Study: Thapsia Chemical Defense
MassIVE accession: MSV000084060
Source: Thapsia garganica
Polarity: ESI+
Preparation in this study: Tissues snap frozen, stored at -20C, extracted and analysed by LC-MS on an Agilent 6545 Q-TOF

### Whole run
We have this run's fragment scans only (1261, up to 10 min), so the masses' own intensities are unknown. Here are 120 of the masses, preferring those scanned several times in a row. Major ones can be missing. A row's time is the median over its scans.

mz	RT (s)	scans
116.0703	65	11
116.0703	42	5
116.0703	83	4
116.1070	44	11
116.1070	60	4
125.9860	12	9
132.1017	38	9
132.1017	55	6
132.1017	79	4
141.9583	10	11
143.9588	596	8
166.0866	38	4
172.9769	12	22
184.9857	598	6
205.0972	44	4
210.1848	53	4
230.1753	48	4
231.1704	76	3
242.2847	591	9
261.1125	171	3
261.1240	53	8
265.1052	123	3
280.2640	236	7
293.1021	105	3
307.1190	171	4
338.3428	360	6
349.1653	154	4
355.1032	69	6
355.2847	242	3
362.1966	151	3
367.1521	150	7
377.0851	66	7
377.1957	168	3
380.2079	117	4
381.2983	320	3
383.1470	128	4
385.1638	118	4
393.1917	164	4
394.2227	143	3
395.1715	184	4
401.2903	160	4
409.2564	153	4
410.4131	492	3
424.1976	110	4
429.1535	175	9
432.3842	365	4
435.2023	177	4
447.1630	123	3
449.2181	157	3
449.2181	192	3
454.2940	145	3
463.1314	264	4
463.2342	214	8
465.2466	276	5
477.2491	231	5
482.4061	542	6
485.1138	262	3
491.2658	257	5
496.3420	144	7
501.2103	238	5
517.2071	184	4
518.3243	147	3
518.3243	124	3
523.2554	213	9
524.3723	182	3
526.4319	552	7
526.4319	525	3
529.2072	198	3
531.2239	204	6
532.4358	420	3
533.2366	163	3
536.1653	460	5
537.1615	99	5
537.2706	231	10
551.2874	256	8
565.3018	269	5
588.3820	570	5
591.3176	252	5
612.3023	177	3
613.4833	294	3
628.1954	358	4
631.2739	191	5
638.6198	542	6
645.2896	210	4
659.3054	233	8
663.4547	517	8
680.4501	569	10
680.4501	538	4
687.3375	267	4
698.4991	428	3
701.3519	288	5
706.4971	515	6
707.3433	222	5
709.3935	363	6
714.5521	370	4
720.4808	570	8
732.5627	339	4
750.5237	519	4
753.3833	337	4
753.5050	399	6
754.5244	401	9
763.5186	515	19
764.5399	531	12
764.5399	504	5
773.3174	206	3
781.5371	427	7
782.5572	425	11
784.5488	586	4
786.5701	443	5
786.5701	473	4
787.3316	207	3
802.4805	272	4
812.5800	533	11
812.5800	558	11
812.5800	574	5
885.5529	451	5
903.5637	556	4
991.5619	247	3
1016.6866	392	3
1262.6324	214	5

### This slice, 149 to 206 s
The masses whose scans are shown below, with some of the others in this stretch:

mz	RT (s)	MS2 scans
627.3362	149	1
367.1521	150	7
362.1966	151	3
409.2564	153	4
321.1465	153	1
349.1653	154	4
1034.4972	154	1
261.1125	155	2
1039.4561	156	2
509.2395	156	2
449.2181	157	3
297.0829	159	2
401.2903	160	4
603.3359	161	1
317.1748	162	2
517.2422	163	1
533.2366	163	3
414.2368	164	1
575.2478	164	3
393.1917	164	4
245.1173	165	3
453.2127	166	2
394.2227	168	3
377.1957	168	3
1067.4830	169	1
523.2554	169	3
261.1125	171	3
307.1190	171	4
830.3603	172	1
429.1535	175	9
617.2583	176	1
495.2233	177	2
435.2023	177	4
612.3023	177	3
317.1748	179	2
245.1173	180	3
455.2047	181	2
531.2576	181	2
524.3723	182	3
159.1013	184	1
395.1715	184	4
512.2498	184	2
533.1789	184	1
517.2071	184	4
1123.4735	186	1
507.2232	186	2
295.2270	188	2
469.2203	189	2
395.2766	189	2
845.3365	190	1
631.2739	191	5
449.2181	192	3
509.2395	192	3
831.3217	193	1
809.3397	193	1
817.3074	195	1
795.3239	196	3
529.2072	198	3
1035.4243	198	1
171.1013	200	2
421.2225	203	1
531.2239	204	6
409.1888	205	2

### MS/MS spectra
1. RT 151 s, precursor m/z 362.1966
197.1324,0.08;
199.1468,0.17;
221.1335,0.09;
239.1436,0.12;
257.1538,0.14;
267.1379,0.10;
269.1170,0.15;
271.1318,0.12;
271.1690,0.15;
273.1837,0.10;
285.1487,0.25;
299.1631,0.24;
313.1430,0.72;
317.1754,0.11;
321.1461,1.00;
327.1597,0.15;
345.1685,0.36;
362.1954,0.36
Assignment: Reads as calcium adduct ion (CaC16H34O6+). Estimated probability 0.81.

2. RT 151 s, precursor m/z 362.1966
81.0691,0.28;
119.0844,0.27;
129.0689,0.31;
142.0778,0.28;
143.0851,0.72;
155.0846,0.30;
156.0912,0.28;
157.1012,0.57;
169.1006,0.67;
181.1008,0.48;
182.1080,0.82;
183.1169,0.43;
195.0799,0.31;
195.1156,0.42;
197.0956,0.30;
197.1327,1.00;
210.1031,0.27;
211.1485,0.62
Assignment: Reads as calcium adduct ion (CaC16H34O6+). Estimated probability 0.69.

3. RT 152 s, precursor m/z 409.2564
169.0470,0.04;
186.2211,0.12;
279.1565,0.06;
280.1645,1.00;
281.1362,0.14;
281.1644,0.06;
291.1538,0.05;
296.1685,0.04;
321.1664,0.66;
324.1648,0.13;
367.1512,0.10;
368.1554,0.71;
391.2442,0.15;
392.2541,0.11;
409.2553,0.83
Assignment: Tentative composition C21H38NaO6+. The call may need more than this one scan. Estimated probability 0.65.
Fragment ions:
  409.2553: precursor
  391.2442: C21H36NaO5+ loss of H2O
  321.1664: C16H26NaO5+ loss of C5H12O
  281.1362: C13H22NaO5+ loss of C8H16O
  279.1565: C14H24NaO4+ loss of C7H14O2
  169.0470: C6H10NaO4+

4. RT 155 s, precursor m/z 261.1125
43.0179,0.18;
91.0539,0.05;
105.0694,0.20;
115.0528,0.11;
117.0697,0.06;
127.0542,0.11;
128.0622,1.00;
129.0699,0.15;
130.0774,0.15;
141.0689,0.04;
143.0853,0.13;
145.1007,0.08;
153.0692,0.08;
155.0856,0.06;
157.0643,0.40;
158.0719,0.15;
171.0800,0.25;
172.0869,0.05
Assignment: Composition C15H17O4+; not identified further. Estimated probability 0.99.
Fragment ions:
  171.0800: C12H11O+ loss of C3H6O3
  158.0719: C11H10O+•
  157.0643: C11H9O+ loss of C4H8O3
  155.0856: C12H11+ loss of C3H6O4
  153.0692: C12H9+ loss of C3H8O4
  145.1007: C11H13+ loss of C4H4O4
  143.0853: C11H11+ loss of C4H6O4
  141.0689: C11H9+ loss of C4H8O4
  130.0774: C10H10+•
  129.0699: C10H9+ loss of C5H8O4
  128.0622: C10H8+•
  127.0542: C10H7+ loss of C5H10O4
  117.0697: C9H9+ loss of C6H8O4
  115.0528: C9H7+ loss of C6H10O4
  105.0694: C8H9+ loss of C7H8O4
  91.0539: C7H7+ loss of C8H10O4
  43.0179: C2H3O+

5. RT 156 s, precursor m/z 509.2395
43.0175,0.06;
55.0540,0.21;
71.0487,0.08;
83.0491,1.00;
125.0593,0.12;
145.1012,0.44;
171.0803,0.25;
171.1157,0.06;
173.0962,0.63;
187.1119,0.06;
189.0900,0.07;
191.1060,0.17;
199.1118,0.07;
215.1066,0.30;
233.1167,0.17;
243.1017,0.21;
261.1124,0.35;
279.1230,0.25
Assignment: Tentative: Nortrilobolide (C26H36O10, [M+H]+), CC=C(C)C(=O)OC1CC2C(=C1C)C1OC(=O)C(C)(O)C1(O)C(OC(=O)CCC)CC2(C)OC(C)=O, or a close isomer.
Fragment ions:
  279.1230: C15H19O5+
  261.1124: C15H17O4+
  243.1017: C15H15O3+
  233.1167: C14H17O3+
  215.1066: C14H15O2+
  199.1118: C14H15O+
  191.1060: C12H15O2+
  189.0900: C12H13O2+
  187.1119: C13H15O+
  173.0962: C12H13O+
  171.1157: C13H15+
  171.0803: C12H11O+
  145.1012: C11H13+
  125.0593: C7H9O2+
  83.0491: C5H7O+

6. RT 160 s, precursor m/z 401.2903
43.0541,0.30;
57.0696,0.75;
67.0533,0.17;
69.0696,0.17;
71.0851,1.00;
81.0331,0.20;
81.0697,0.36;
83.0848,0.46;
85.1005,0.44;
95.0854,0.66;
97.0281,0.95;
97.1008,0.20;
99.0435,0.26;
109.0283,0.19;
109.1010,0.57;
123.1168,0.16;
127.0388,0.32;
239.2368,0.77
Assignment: Level 3: related to the [M+H]+ ion of a known compound, CCCCCCCCCCCCCCCC(=O)OCC(O)c1oc(O)c(O)c1O, with +H2 -O (-13.9793 Da). Ion C22H41O6+, neutral C22H40O6. Likely change: a carbonyl reduced to CH2. The formula is firmer than the structure.
Fragment ions:
  239.2368: C16H31O+ loss of C6H10O5
  127.0388: C6H7O3+
  123.1168: C9H15+
  109.1010: C8H13+
  99.0435: C5H7O2+
  97.1008: C7H13+
  97.0281: C5H5O2+
  95.0854: C7H11+
  85.1005: C6H13+
  83.0848: C6H11+
  81.0697: C6H9+
  81.0331: C5H5O+
  71.0851: C5H11+
  69.0696: C5H9+
  67.0533: C5H7+
  57.0696: C4H9+
  43.0541: C3H7+

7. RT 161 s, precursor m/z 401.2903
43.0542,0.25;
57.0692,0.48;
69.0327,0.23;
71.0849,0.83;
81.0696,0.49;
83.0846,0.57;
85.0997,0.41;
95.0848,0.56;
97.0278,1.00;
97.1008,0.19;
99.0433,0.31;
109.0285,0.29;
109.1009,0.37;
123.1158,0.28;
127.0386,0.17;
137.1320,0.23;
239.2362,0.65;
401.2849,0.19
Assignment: Composition C22H41O6+; not identified further. Estimated probability 1.00.
Fragment ions:
  401.2849: precursor
  239.2362: C16H31O+ loss of C6H10O5
  137.1320: C10H17+
  127.0386: C6H7O3+
  123.1158: C9H15+
  109.1009: C8H13+
  109.0285: C6H5O2+
  99.0433: C5H7O2+
  97.1008: C7H13+
  97.0278: C5H5O2+
  95.0848: C7H11+
  83.0846: C6H11+
  81.0696: C6H9+
  71.0849: C5H11+
  69.0327: C4H5O+
  57.0692: C4H9+
  43.0542: C3H7+

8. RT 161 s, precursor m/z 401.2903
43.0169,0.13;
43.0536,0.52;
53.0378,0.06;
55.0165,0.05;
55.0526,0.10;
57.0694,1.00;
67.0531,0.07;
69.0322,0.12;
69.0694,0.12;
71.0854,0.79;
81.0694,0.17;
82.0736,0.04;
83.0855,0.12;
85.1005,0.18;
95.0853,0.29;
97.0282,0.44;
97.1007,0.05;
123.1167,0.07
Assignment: Composition C22H41O6+; not identified further. Estimated probability 1.00.
Fragment ions:
  123.1167: C9H15+
  97.1007: C7H13+
  97.0282: C5H5O2+
  95.0853: C7H11+
  85.1005: C6H13+
  83.0855: C6H11+
  81.0694: C6H9+
  71.0854: C5H11+
  69.0694: C5H9+
  69.0322: C4H5O+
  67.0531: C5H7+
  57.0694: C4H9+
  53.0378: C4H5+
  43.0536: C3H7+
  43.0169: C2H3O+

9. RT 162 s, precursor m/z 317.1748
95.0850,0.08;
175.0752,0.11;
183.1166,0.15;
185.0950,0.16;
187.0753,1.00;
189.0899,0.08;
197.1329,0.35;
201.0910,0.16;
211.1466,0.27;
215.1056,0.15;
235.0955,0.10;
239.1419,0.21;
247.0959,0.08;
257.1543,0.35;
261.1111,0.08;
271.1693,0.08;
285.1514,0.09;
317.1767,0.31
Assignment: Likely formula C19H24O4 ([M+H]+, ion C19H25O4+). Estimated probability 0.92.
Structure candidates for C19H24O4 [M+H]+, most likely first:
  COC(=O)C1(C)CCCC2(C)c3cc(OC)ccc3C(=O)CC12, p=0.36
  COC(=O)C1(C)CCCC2(C)c3ccc(OC)cc3C(=O)CC12, p=0.08
  C=CC1(C)C=C2C(CC(=O)OC)=CC3C(=O)OCC3(C)C2CC1, p=0.07
  COC(=O)C1(C)CCCC2(C)c3ccc(O)c(C)c3C(=O)CC12, p=0.06
  COC(=O)C12CCCC(C)(C)C1C(=O)Cc1ccc(OC)cc12, p=0.04
  something else, p=0.39
Fragment ions:
  317.1767: precursor
  271.1693: C18H23O2+ loss of CH2O2
  261.1111: C15H17O4+ loss of C4H8
  257.1543: C17H21O2+ loss of C2H4O2
  247.0959: C14H15O4+ loss of C5H10
  239.1419: C17H19O+ loss of C2H6O3
  235.0955: C13H15O4+ loss of C6H10
  215.1056: C14H15O2+ loss of C5H10O2
  211.1466: C16H19+ loss of C3H6O4
  201.0910: C13H13O2+ loss of C6H12O2
  197.1329: C15H17+ loss of C4H8O4
  189.0899: C12H13O2+ loss of C7H12O2
  187.0753: C12H11O2+ loss of C7H14O2
  185.0950: C13H13O+ loss of C6H12O3
  183.1166: C14H15+ loss of C5H10O4
  175.0752: C11H11O2+ loss of C8H14O2
  95.0850: C7H11+

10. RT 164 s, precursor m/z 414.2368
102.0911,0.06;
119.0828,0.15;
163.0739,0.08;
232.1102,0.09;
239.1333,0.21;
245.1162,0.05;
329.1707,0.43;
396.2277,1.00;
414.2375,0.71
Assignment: Formula candidates: C21H33N3NaO4+, score 0.22.

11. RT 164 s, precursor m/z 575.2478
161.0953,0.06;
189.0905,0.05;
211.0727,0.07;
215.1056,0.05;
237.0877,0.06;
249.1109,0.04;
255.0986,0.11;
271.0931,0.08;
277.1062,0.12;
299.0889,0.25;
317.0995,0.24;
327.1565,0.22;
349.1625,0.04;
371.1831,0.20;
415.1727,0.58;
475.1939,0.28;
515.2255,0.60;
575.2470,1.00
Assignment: Likely formula C28H40O11 ([M+Na]+, ion C28H40NaO11+). Estimated probability 0.98. Likely class: Carboxylic acids and derivatives.
Structure candidates for C28H40O11 [M+Na]+, most likely first:
  CC=C(C)C(=O)OC1C(C)=C2C(C1OC(=O)CCCCC)C(C)(OC(C)=O)CC(O)C1(O)C2OC(=O)C1(C)O, p=0.38
  something else, p=0.62
Fragment ions:
  575.2470: precursor
  271.0931: C14H16NaO4+
  255.0986: C14H16NaO3+
  237.0877: C14H14NaO2+
  215.1056: C14H15O2+
  211.0727: C12H12NaO2+
  189.0905: C12H13O2+
  161.0953: C11H13O+

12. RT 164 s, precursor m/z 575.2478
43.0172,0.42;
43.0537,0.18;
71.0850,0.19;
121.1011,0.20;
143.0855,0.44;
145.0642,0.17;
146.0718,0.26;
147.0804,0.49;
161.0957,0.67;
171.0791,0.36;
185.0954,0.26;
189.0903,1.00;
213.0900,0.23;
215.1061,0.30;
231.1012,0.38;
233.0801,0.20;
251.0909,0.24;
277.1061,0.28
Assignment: Likely formula C28H40O11 ([M+Na]+, ion C28H40NaO11+). Another ion of the same compound would help confirm this. Estimated probability 0.92.
Fragment ions:
  251.0909: C13H15O5+
  233.0801: C13H13O4+
  231.1012: C14H15O3+
  215.1061: C14H15O2+
  213.0900: C14H13O2+
  189.0903: C12H13O2+
  185.0954: C13H13O+
  171.0791: C12H11O+
  161.0957: C11H13O+
  147.0804: C10H11O+
  146.0718: C10H10O+•
  145.0642: C10H9O+
  143.0855: C11H11+
  121.1011: C9H13+
  71.0850: C5H11+
  43.0537: C3H7+
  43.0172: C2H3O+

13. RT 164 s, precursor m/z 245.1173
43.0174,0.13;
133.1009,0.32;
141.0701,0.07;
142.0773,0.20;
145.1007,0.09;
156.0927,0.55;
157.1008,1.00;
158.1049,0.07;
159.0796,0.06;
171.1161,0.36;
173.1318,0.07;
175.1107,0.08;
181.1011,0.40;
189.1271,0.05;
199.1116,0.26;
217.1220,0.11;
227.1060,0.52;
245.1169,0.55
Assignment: Composition C15H17O3+; not identified further. Estimated probability 1.00.
Fragment ions:
  245.1169: precursor
  227.1060: C15H15O2+ loss of H2O
  217.1220: C14H17O2+ loss of CO
  199.1116: C14H15O+ loss of CH2O2
  189.1271: C13H17O+ loss of C2O2
  181.1011: C14H13+ loss of CH2O2 + H2O
  175.1107: C12H15O+ loss of C3H2O2
  173.1318: C13H17+ loss of C2O3
  171.1161: C13H15+ loss of C2H2O3
  159.0796: C11H11O+ loss of C4H6O2
  157.1008: C12H13+ loss of C3H4O3
  156.0927: C12H12+•
  145.1007: C11H13+ loss of C4H4O3
  142.0773: C11H10+•
  141.0701: C11H9+ loss of C4H8O3
  133.1009: C10H13+ loss of C5H4O3
  43.0174: C2H3O+

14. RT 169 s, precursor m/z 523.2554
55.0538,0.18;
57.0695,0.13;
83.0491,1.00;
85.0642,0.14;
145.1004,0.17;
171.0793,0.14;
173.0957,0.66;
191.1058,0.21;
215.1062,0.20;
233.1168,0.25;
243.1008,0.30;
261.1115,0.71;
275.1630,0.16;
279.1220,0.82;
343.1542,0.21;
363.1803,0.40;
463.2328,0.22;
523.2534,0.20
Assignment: Likely formula C27H38O10 ([M+H]+, ion C27H39O10+). Estimated probability 0.98.
Structure candidates for C27H38O10 [M+H]+, most likely first:
  Trilobolide, CC=C(C)C(=O)OC1CC2C(=C1C)C1OC(=O)C(C)(O)C1(O)C(OC(=O)C(C)CC)CC2(C)OC(C)=O, p=0.26
  something else, p=0.74
Fragment ions:
  523.2534: precursor
  463.2328: C25H35O8+ loss of C2H4O2
  363.1803: C20H27O6+ loss of C7H12O4
  343.1542: C20H23O5+ loss of C7H16O5
  279.1220: C15H19O5+
  275.1630: C17H23O3+
  261.1115: C15H17O4+
  243.1008: C15H15O3+
  233.1168: C14H17O3+
  215.1062: C14H15O2+
  191.1058: C12H15O2+
  173.0957: C12H13O+
  171.0793: C12H11O+
  145.1004: C11H13+
  85.0642: C5H9O+
  83.0491: C5H7O+
  57.0695: C4H9+
  55.0538: C4H7+

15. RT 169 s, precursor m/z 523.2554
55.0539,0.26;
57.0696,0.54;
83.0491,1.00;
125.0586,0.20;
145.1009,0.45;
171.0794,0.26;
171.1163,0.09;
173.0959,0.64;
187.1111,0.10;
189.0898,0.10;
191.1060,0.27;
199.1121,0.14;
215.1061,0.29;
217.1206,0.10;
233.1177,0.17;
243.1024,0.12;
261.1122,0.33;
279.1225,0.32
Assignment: Likely formula C27H38O10 ([M+H]+, ion C27H39O10+). Estimated probability 0.97.
Structure candidates for C27H38O10 [M+H]+, most likely first:
  Trilobolide, CC=C(C)C(=O)OC1CC2C(=C1C)C1OC(=O)C(C)(O)C1(O)C(OC(=O)C(C)CC)CC2(C)OC(C)=O, p=0.26
  something else, p=0.74
Fragment ions:
  279.1225: C15H19O5+
  261.1122: C15H17O4+
  243.1024: C15H15O3+
  233.1177: C14H17O3+
  217.1206: C14H17O2+
  215.1061: C14H15O2+
  199.1121: C14H15O+
  191.1060: C12H15O2+
  189.0898: C12H13O2+
  187.1111: C13H15O+
  173.0959: C12H13O+
  171.1163: C13H15+
  171.0794: C12H11O+
  145.1009: C11H13+
  125.0586: C7H9O2+
  83.0491: C5H7O+
  57.0696: C4H9+
  55.0539: C4H7+

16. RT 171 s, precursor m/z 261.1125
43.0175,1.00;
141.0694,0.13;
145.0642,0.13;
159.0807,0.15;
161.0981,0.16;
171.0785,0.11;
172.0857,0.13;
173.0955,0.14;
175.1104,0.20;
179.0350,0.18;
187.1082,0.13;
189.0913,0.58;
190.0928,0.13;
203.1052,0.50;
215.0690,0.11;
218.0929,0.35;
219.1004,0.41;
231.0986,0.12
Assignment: Composition C15H17O4+; not identified further. Estimated probability 0.99.
Fragment ions:
  219.1004: C13H15O3+ loss of C2H2O
  218.0929: C13H14O3+•
  215.0690: C13H11O3+ loss of C2H6O
  203.1052: C13H15O2+ loss of C2H2O2
  189.0913: C12H13O2+ loss of C3H4O2
  175.1104: C12H15O+ loss of C3H2O3
  173.0955: C12H13O+ loss of C3H4O3
  159.0807: C11H11O+ loss of C4H6O3
  145.0642: C10H9O+ loss of C5H8O3
  141.0694: C11H9+ loss of C4H8O4
  43.0175: C2H3O+

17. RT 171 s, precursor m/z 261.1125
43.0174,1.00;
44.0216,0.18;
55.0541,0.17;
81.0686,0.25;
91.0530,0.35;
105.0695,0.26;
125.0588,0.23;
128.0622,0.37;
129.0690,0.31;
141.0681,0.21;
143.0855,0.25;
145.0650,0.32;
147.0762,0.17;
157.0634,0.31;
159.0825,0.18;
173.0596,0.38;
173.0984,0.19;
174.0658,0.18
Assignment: Likely formula C15H16O4 ([M+H]+, ion C15H17O4+). Estimated probability 0.92.
Fragment ions:
  173.0596: C11H9O2+ loss of C4H8O2
  157.0634: C11H9O+ loss of C4H8O3
  145.0650: C10H9O+ loss of C5H8O3
  143.0855: C11H11+ loss of C4H6O4
  129.0690: C10H9+ loss of C5H8O4
  128.0622: C10H8+•
  125.0588: C7H9O2+ loss of C8H8O2
  105.0695: C8H9+ loss of C7H8O4
  91.0530: C7H7+ loss of C8H10O4
  81.0686: C6H9+ loss of C9H8O4
  55.0541: C4H7+
  43.0174: C2H3O+

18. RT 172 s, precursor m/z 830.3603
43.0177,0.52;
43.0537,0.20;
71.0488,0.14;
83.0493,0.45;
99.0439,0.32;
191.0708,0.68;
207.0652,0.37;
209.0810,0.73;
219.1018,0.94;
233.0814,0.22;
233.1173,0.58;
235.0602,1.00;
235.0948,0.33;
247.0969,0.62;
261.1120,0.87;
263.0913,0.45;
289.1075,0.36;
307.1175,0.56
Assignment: Likely formula C21H26O8 ([2M+NH4]+, ion C42H56NO16+). Another ion of the same compound would help confirm this. Estimated probability 0.74.
Fragment ions:
  307.1175: C16H19O6+
  289.1075: C16H17O5+
  263.0913: C14H15O5+
  261.1120: C15H17O4+
  247.0969: C14H15O4+
  235.0948: C13H15O4+
  235.0602: C12H11O5+
  233.1173: C14H17O3+
  233.0814: C13H13O4+
  219.1018: C13H15O3+
  209.0810: C11H13O4+
  207.0652: C11H11O4+
  191.0708: C11H11O3+
  99.0439: C5H7O2+
  83.0493: C5H7O+
  71.0488: C4H7O+
  43.0537: C3H7+
  43.0177: C2H3O+

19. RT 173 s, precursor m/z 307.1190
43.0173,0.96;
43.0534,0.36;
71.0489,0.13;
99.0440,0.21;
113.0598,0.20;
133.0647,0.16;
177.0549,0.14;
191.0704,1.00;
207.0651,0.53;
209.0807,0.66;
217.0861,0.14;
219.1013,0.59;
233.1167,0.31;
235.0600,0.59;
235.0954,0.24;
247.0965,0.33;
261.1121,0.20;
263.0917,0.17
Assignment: Composition C16H19O6+; not identified further. Estimated probability 0.93.
Fragment ions:
  263.0917: C14H15O5+ loss of C2H4O
  261.1121: C15H17O4+ loss of CH2O2
  247.0965: C14H15O4+ loss of C2H4O2
  235.0954: C13H15O4+ loss of C3H4O2
  235.0600: C12H11O5+ loss of C4H8O
  233.1167: C14H17O3+ loss of C2H2O3
  219.1013: C13H15O3+ loss of C3H4O3
  217.0861: C13H13O3+ loss of C3H6O3
  209.0807: C11H13O4+ loss of C5H6O2
  207.0651: C11H11O4+ loss of C5H8O2
  191.0704: C11H11O3+ loss of C5H8O3
  177.0549: C10H9O3+ loss of C6H10O3
  133.0647: C9H9O+ loss of C7H10O5
  113.0598: C6H9O2+ loss of C10H10O4
  99.0440: C5H7O2+
  71.0489: C4H7O+
  43.0534: C3H7+
  43.0173: C2H3O+

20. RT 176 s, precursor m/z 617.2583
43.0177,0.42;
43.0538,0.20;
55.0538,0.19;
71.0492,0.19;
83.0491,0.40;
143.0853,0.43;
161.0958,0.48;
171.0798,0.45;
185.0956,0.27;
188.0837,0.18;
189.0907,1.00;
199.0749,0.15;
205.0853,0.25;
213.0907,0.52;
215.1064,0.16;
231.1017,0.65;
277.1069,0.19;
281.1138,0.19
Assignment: Tentatively CC=C(C)C(=O)OC1C(C)=C2C(C1OC(=O)CCC)C(C)(OC(C)=O)CC(OC(=O)CCC)C1(O)C2OC(=O)C1(C)O (C30H42O12, [M+Na]+). A better scan would help confirm this. Estimated probability 0.66.
Structure candidates for C30H42O12 [M+Na]+, most likely first:
  CC=C(C)C(=O)OC1C(C)=C2C(C1OC(=O)CCC)C(C)(OC(C)=O)CC(OC(=O)CCC)C1(O)C2OC(=O)C1(C)O, p=0.66
  something else, p=0.34
Fragment ions:
  281.1138: C16H18NaO3+
  277.1069: C15H17O5+
  231.1017: C14H15O3+
  215.1064: C14H15O2+
  213.0907: C14H13O2+
  205.0853: C12H13O3+
  199.0749: C13H11O2+
  189.0907: C12H13O2+
  188.0837: C12H12O2+•
  185.0956: C13H13O+
  171.0798: C12H11O+
  161.0958: C11H13O+
  143.0853: C11H11+
  83.0491: C5H7O+
  71.0492: C4H7O+
  55.0538: C4H7+
  43.0538: C3H7+
  43.0177: C2H3O+

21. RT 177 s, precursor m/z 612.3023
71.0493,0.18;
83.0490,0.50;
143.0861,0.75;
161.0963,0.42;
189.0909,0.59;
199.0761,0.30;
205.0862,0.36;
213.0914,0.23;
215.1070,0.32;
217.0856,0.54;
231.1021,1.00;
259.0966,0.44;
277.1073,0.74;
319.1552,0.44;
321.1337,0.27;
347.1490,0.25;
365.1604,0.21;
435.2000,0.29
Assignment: Comes out with scan 20, and the two masses fit one molecule, C30H42O12, as [M+Na]+ there and [M+NH4]+ here. That would make the ion C30H46NO12+.
Structure candidates for C30H42O12 [M+NH4]+, most likely first:
  CC=C(C)C(=O)OC1C(C)=C2C(C1OC(=O)CCC)C(C)(OC(C)=O)CC(OC(=O)CCC)C1(O)C2OC(=O)C1(C)O, p=0.43
  something else, p=0.57
Fragment ions:
  435.2000: C23H31O8+ loss of C7H15NO4
  365.1604: C19H25O7+
  347.1490: C19H23O6+
  321.1337: C17H21O6+
  319.1552: C18H23O5+
  277.1073: C15H17O5+
  259.0966: C15H15O4+
  231.1021: C14H15O3+
  217.0856: C13H13O3+
  215.1070: C14H15O2+
  213.0914: C14H13O2+
  205.0862: C12H13O3+
  199.0761: C13H11O2+
  189.0909: C12H13O2+
  161.0963: C11H13O+
  143.0861: C11H11+
  83.0490: C5H7O+
  71.0493: C4H7O+

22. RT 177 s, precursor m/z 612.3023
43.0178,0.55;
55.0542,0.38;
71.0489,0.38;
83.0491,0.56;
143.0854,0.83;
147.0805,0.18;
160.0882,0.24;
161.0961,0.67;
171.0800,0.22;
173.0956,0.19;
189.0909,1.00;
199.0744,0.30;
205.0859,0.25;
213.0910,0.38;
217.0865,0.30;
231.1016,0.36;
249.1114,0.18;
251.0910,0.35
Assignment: Comes out with scan 20, and together they fit one molecule, C30H42O12, as [M+Na]+ there and [M+NH4]+ here. That would make the ion C30H46NO12+.
Structure candidates for C30H42O12 [M+NH4]+, most likely first:
  CC=C(C)C(=O)OC1C(C)=C2C(C1OC(=O)CCC)C(C)(OC(C)=O)CC(OC(=O)CCC)C1(O)C2OC(=O)C1(C)O, p=0.43
  something else, p=0.57
Fragment ions:
  251.0910: C13H15O5+
  249.1114: C14H17O4+
  231.1016: C14H15O3+
  217.0865: C13H13O3+
  213.0910: C14H13O2+
  205.0859: C12H13O3+
  199.0744: C13H11O2+
  189.0909: C12H13O2+
  173.0956: C12H13O+
  171.0800: C12H11O+
  161.0961: C11H13O+
  160.0882: C11H12O+•
  147.0805: C10H11O+
  143.0854: C11H11+
  83.0491: C5H7O+
  71.0489: C4H7O+
  55.0542: C4H7+
  43.0178: C2H3O+

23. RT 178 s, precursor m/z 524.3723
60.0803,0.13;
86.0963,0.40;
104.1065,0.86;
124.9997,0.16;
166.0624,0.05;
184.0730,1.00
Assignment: Fragments are those of a lysophosphatidylcholine. Mass fits LPC 18:0, C26H54NO7P, as [M+H]+. The spectrum gives chain length, not branching or attachment site.
Fragment ions:
  184.0730: C5H15NO4P+
  166.0624: C5H13NO3P+
  124.9997: C2H6O4P+
  104.1065: C5H14NO+
  86.0963: C5H12N+
  60.0803: C3H10N+

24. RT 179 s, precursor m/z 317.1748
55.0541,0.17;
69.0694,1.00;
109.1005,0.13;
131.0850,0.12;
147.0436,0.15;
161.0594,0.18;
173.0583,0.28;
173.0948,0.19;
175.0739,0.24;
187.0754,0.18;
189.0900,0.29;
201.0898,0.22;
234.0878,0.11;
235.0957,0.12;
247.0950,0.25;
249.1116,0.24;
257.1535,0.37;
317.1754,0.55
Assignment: Likely formula C19H24O4 ([M+H]+, ion C19H25O4+). Estimated probability 0.96.
Fragment ions:
  317.1754: precursor
  257.1535: C17H21O2+ loss of C2H4O2
  249.1116: C14H17O4+ loss of C5H8
  247.0950: C14H15O4+ loss of C5H10
  235.0957: C13H15O4+ loss of C6H10
  234.0878: C13H14O4+•
  201.0898: C13H13O2+ loss of C6H12O2
  189.0900: C12H13O2+ loss of C7H12O2
  187.0754: C12H11O2+ loss of C7H14O2
  175.0739: C11H11O2+ loss of C8H14O2
  173.0948: C12H13O+ loss of C7H12O3
  173.0583: C11H9O2+ loss of C8H16O2
  161.0594: C10H9O2+ loss of C9H16O2
  147.0436: C9H7O2+ loss of C10H18O2
  131.0850: C10H11+ loss of C9H14O4
  109.1005: C8H13+
  69.0694: C5H9+
  55.0541: C4H7+

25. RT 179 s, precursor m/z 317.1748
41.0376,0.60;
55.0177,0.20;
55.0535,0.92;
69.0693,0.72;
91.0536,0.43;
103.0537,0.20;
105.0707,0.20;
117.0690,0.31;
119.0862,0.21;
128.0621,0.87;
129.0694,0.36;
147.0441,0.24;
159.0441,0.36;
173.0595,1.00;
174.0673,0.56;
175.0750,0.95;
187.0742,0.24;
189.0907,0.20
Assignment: Likely formula C19H24O4 ([M+H]+, ion C19H25O4+). Estimated probability 0.94.
Fragment ions:
  189.0907: C12H13O2+ loss of C7H12O2
  187.0742: C12H11O2+ loss of C7H14O2
  175.0750: C11H11O2+ loss of C8H14O2
  174.0673: C11H10O2+•
  173.0595: C11H9O2+ loss of C8H16O2
  159.0441: C10H7O2+ loss of C9H18O2
  147.0441: C9H7O2+ loss of C10H18O2
  129.0694: C10H9+ loss of C9H16O4
  128.0621: C10H8+•
  119.0862: C9H11+ loss of C10H14O4
  117.0690: C9H9+
  105.0707: C8H9+
  103.0537: C8H7+
  91.0536: C7H7+
  69.0693: C5H9+
  55.0535: C4H7+
  55.0177: C3H3O+
  41.0376: C3H5+

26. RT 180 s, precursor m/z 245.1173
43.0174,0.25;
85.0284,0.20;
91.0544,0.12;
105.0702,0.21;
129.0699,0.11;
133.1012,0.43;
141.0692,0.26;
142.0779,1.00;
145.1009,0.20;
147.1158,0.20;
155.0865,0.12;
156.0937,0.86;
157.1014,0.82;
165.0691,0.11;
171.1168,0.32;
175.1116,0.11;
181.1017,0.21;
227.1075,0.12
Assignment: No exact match. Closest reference: a known compound, CC1=C2CC3OC3(C)CCC3OC3(C)CC2(O)OC1=O ([M+H-H2O]+ 263.1278), shifted by -18.0106 (-H2O). Ion formula C15H17O3+. The formula is firmer than the structure.
Fragment ions:
  227.1075: C15H15O2+ loss of H2O
  181.1017: C14H13+ loss of CH2O2 + H2O
  175.1116: C12H15O+ loss of C3H2O2
  171.1168: C13H15+ loss of C2H2O3
  165.0691: C13H9+
  157.1014: C12H13+ loss of C3H4O3
  156.0937: C12H12+•
  147.1158: C11H15+ loss of C4H2O3
  145.1009: C11H13+ loss of C4H4O3
  142.0779: C11H10+•
  141.0692: C11H9+ loss of C4H8O3
  133.1012: C10H13+ loss of C5H4O3
  129.0699: C10H9+ loss of C5H8O3
  105.0702: C8H9+ loss of C7H8O3
  91.0544: C7H7+ loss of C8H10O3

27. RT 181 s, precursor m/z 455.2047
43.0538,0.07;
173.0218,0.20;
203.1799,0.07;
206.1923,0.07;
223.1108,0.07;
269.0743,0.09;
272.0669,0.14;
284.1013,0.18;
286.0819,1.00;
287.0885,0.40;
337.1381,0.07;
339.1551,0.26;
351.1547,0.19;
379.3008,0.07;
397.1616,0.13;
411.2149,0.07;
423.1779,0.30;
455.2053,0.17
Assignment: Mass differences fit CH4O to 423.1779. By mass alone: 43.0538 C3H7+. Formula candidates: C19H36O10P+, score 0.48; C24H32NaO7+, score 0.13.

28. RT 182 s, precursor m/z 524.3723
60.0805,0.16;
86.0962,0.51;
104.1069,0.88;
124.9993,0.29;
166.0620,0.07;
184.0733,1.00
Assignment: [M+H]+ of LPC 18:0, C26H54NO7P (rule-based lipid annotation).
Fragment ions:
  184.0733: C5H15NO4P+
  166.0620: C5H13NO3P+
  124.9993: C2H6O4P+
  104.1069: C5H14NO+
  86.0962: C5H12N+
  60.0805: C3H10N+

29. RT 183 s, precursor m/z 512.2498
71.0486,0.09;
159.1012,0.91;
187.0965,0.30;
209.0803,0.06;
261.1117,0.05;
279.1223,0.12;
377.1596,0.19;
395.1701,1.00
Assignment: Likely formula C25H34O10 ([M+NH4]+, ion C25H38NO10+). Estimated probability 0.96. Likely class: Benzodioxoles.
Structure candidates for C25H34O10 [M+NH4]+, most likely first:
  CC=C(C)C(=O)OC(c1cc(OC)c2c(c1)OCO2)C(C)OC(=O)C(C)(O)C(C)OC(=O)CCC, p=0.14
  something else, p=0.86
Fragment ions:
  395.1701: C20H27O8+ loss of C5H11NO2
  377.1596: C20H25O7+ loss of C5H13NO3
  279.1223: C15H19O5+
  261.1117: C15H17O4+
  209.0803: C11H13O4+
  187.0965: C9H15O4+
  159.1012: C8H15O3+
  71.0486: C4H7O+

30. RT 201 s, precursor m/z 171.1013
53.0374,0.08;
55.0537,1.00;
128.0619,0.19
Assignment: Likely formula C9H14O3 ([M+H]+, ion C9H15O3+). Estimated probability 0.87.
Fragment ions:
  55.0537: C4H7+ loss of C5H8O3
  53.0374: C4H5+ loss of C5H10O3

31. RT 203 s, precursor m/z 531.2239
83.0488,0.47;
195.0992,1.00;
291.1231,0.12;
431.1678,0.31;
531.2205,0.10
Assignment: Tentatively CC=C(C)C(=O)OC(c1cc(OC)c2c(c1)OCO2)C(C)OC(=O)C(C)(O)C(C)OC(=O)CC(C)C or a related isomer (C26H36O10, [M+Na]+). Estimated probability 0.53. Likely class: Benzodioxoles.
Structure candidates for C26H36O10 [M+Na]+, most likely first:
  CC=C(C)C(=O)OC(c1cc(OC)c2c(c1)OCO2)C(C)OC(=O)C(C)(O)C(C)OC(=O)CC(C)C, p=0.37
  CC=C(C)C(=O)OC(c1cc(OC)c2c(c1)OCO2)C(C)OC(=O)C(C)(O)C(C)OC(=O)C(C)CC, p=0.26
  COc1cc(C(OC(=O)C=C(C)C)C(C)OC(=O)C(C)(O)C(C)OC(=O)CC(C)C)cc2c1OCO2, p=0.07
  something else, p=0.30
Fragment ions:
  531.2205: precursor
  291.1231: C16H19O5+
  195.0992: C9H16NaO3+
  83.0488: C5H7O+

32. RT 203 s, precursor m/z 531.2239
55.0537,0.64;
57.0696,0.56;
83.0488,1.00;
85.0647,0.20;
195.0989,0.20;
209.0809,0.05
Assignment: Tentatively CC=C(C)C(=O)OC(c1cc(OC)c2c(c1)OCO2)C(C)OC(=O)C(C)(O)C(C)OC(=O)CC(C)C or a related isomer (C26H36O10, [M+Na]+). Estimated probability 0.53. Likely class: Benzodioxoles.
Structure candidates for C26H36O10 [M+Na]+, most likely first:
  CC=C(C)C(=O)OC(c1cc(OC)c2c(c1)OCO2)C(C)OC(=O)C(C)(O)C(C)OC(=O)CC(C)C, p=0.34
  CC=C(C)C(=O)OC(c1cc(OC)c2c(c1)OCO2)C(C)OC(=O)C(C)(O)C(C)OC(=O)C(C)CC, p=0.15
  COc1cc(C(OC(=O)C=C(C)C)C(C)OC(=O)C(C)(O)C(C)OC(=O)CC(C)C)cc2c1OCO2, p=0.05
  something else, p=0.46
Fragment ions:
  209.0809: C11H13O4+
  195.0989: C9H16NaO3+
  85.0647: C5H9O+
  83.0488: C5H7O+
  57.0696: C4H9+
  55.0537: C4H7+

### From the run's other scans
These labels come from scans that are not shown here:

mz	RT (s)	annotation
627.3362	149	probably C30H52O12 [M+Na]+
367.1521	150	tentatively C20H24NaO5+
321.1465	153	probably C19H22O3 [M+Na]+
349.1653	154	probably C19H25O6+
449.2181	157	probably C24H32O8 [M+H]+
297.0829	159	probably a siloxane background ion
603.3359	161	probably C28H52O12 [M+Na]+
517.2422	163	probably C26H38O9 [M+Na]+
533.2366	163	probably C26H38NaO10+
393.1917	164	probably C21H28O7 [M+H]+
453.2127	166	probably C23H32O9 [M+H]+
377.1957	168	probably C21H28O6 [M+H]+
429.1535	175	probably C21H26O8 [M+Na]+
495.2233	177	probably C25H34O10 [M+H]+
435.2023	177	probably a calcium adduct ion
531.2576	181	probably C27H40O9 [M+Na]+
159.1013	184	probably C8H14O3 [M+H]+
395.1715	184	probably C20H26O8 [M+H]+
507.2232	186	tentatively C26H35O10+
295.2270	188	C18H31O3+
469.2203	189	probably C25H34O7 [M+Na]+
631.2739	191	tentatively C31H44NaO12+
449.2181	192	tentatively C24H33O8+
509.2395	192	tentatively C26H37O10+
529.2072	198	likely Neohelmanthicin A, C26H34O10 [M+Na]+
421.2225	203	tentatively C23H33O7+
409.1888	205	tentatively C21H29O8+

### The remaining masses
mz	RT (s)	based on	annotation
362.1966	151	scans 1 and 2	probably a calcium adduct ion
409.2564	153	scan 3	tentatively C21H38NaO6+
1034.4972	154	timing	probably [2M+NH4]+ of the molecule that gives 509.2395 (tentatively Nortrilobolide or an isomer)
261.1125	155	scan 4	C15H17O4+
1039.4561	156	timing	probably [2M+Na]+ of the molecule that gives 509.2395 (tentatively Nortrilobolide or an isomer)
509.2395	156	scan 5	tentatively Nortrilobolide or an isomer, C26H36O10 [M+H]+
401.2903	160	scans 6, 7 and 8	probably C22H40O6 [M+H]+
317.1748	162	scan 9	probably C19H24O4 [M+H]+
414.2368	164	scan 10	unknown
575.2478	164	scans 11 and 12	probably C28H40O11 [M+Na]+
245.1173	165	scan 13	C15H17O3+
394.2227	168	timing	probably [M+NH4]+ of the molecule that gives 377.1957 (C21H28O6)
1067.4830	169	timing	probably [2M+Na]+ of the molecule that gives 523.2554 (C27H38O10)
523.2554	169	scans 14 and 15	probably C27H38O10 [M+H]+
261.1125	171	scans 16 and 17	probably C15H16O4 [M+H]+
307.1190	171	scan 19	C16H19O6+
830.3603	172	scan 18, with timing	probably [2M+NH4]+ of the molecule that gives 429.1535 (C21H26O8)
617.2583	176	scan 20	tentatively CC=C(C)C(=O)OC1C(C)=C2C(C1OC(=O)CCC)C(C)(OC(C)=O)CC(OC(=O)CCC)C1(O)C2OC(=O)C1(C)O, C30H42O12 [M+Na]+
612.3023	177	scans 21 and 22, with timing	probably [M+NH4]+ of the molecule that gives 617.2583 (C30H42O12)
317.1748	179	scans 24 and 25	probably C19H24O4 [M+H]+
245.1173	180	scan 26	C15H17O3+
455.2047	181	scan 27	unknown
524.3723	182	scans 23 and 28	LPC 18:0, C26H54NO7P [M+H]+
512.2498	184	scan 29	probably C25H34O10 [M+NH4]+
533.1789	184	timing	probably [M+K]+ of the molecule that gives 512.2498 (C25H34O10)
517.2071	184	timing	probably [M+Na]+ of the molecule that gives 512.2498 (C25H34O10)
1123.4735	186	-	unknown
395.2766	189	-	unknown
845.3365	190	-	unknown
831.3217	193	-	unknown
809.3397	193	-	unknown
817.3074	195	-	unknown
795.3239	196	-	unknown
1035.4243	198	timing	probably [2M+Na]+ of the molecule that gives 529.2072 (likely Neohelmanthicin A)
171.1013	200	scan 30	probably C9H14O3 [M+H]+
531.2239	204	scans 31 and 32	tentatively CC=C(C)C(=O)OC(c1cc(OC)c2c(c1)OCO2)C(C)OC(=O)C(C)(O)C(C)OC(=O)CC(C)C or an isomer, C26H36O10 [M+Na]+

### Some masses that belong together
- At 156 s, 3 masses probably come from one molecule, tentatively Nortrilobolide or an isomer (C26H36O10): 509.2395 [M+H]+, 1039.4561 [2M+Na]+ and 1034.4972 [2M+NH4]+.
- At 168 s, 2 masses probably come from one molecule, C21H28O6: 377.1957 [M+H]+ and 394.2227 [M+NH4]+.
- At 169 s, 2 masses probably come from one molecule, C27H38O10: 523.2554 [M+H]+ and 1067.4830 [2M+Na]+.
- At 175 s, 2 masses probably come from one molecule, C21H26O8: 429.1535 [M+Na]+ and 830.3603 [2M+NH4]+.
- At 176 s, 2 masses probably come from one molecule, tentatively CC=C(C)C(=O)OC1C(C)=C2C(C1OC(=O)CCC)C(C)(OC(C)=O)CC(OC(=O)CCC)C1(O)C2OC(=O)C1(C)O (C30H42O12): 617.2583 [M+Na]+ and 612.3023 [M+NH4]+.
- At 184 s, 3 masses probably come from one molecule, C25H34O10: 512.2498 [M+NH4]+, 517.2071 [M+Na]+ and 533.1789 [M+K]+.
- At 198 s, 2 masses probably come from one molecule, likely Neohelmanthicin A (C26H34O10): 529.2072 [M+Na]+ and 1035.4243 [2M+Na]+.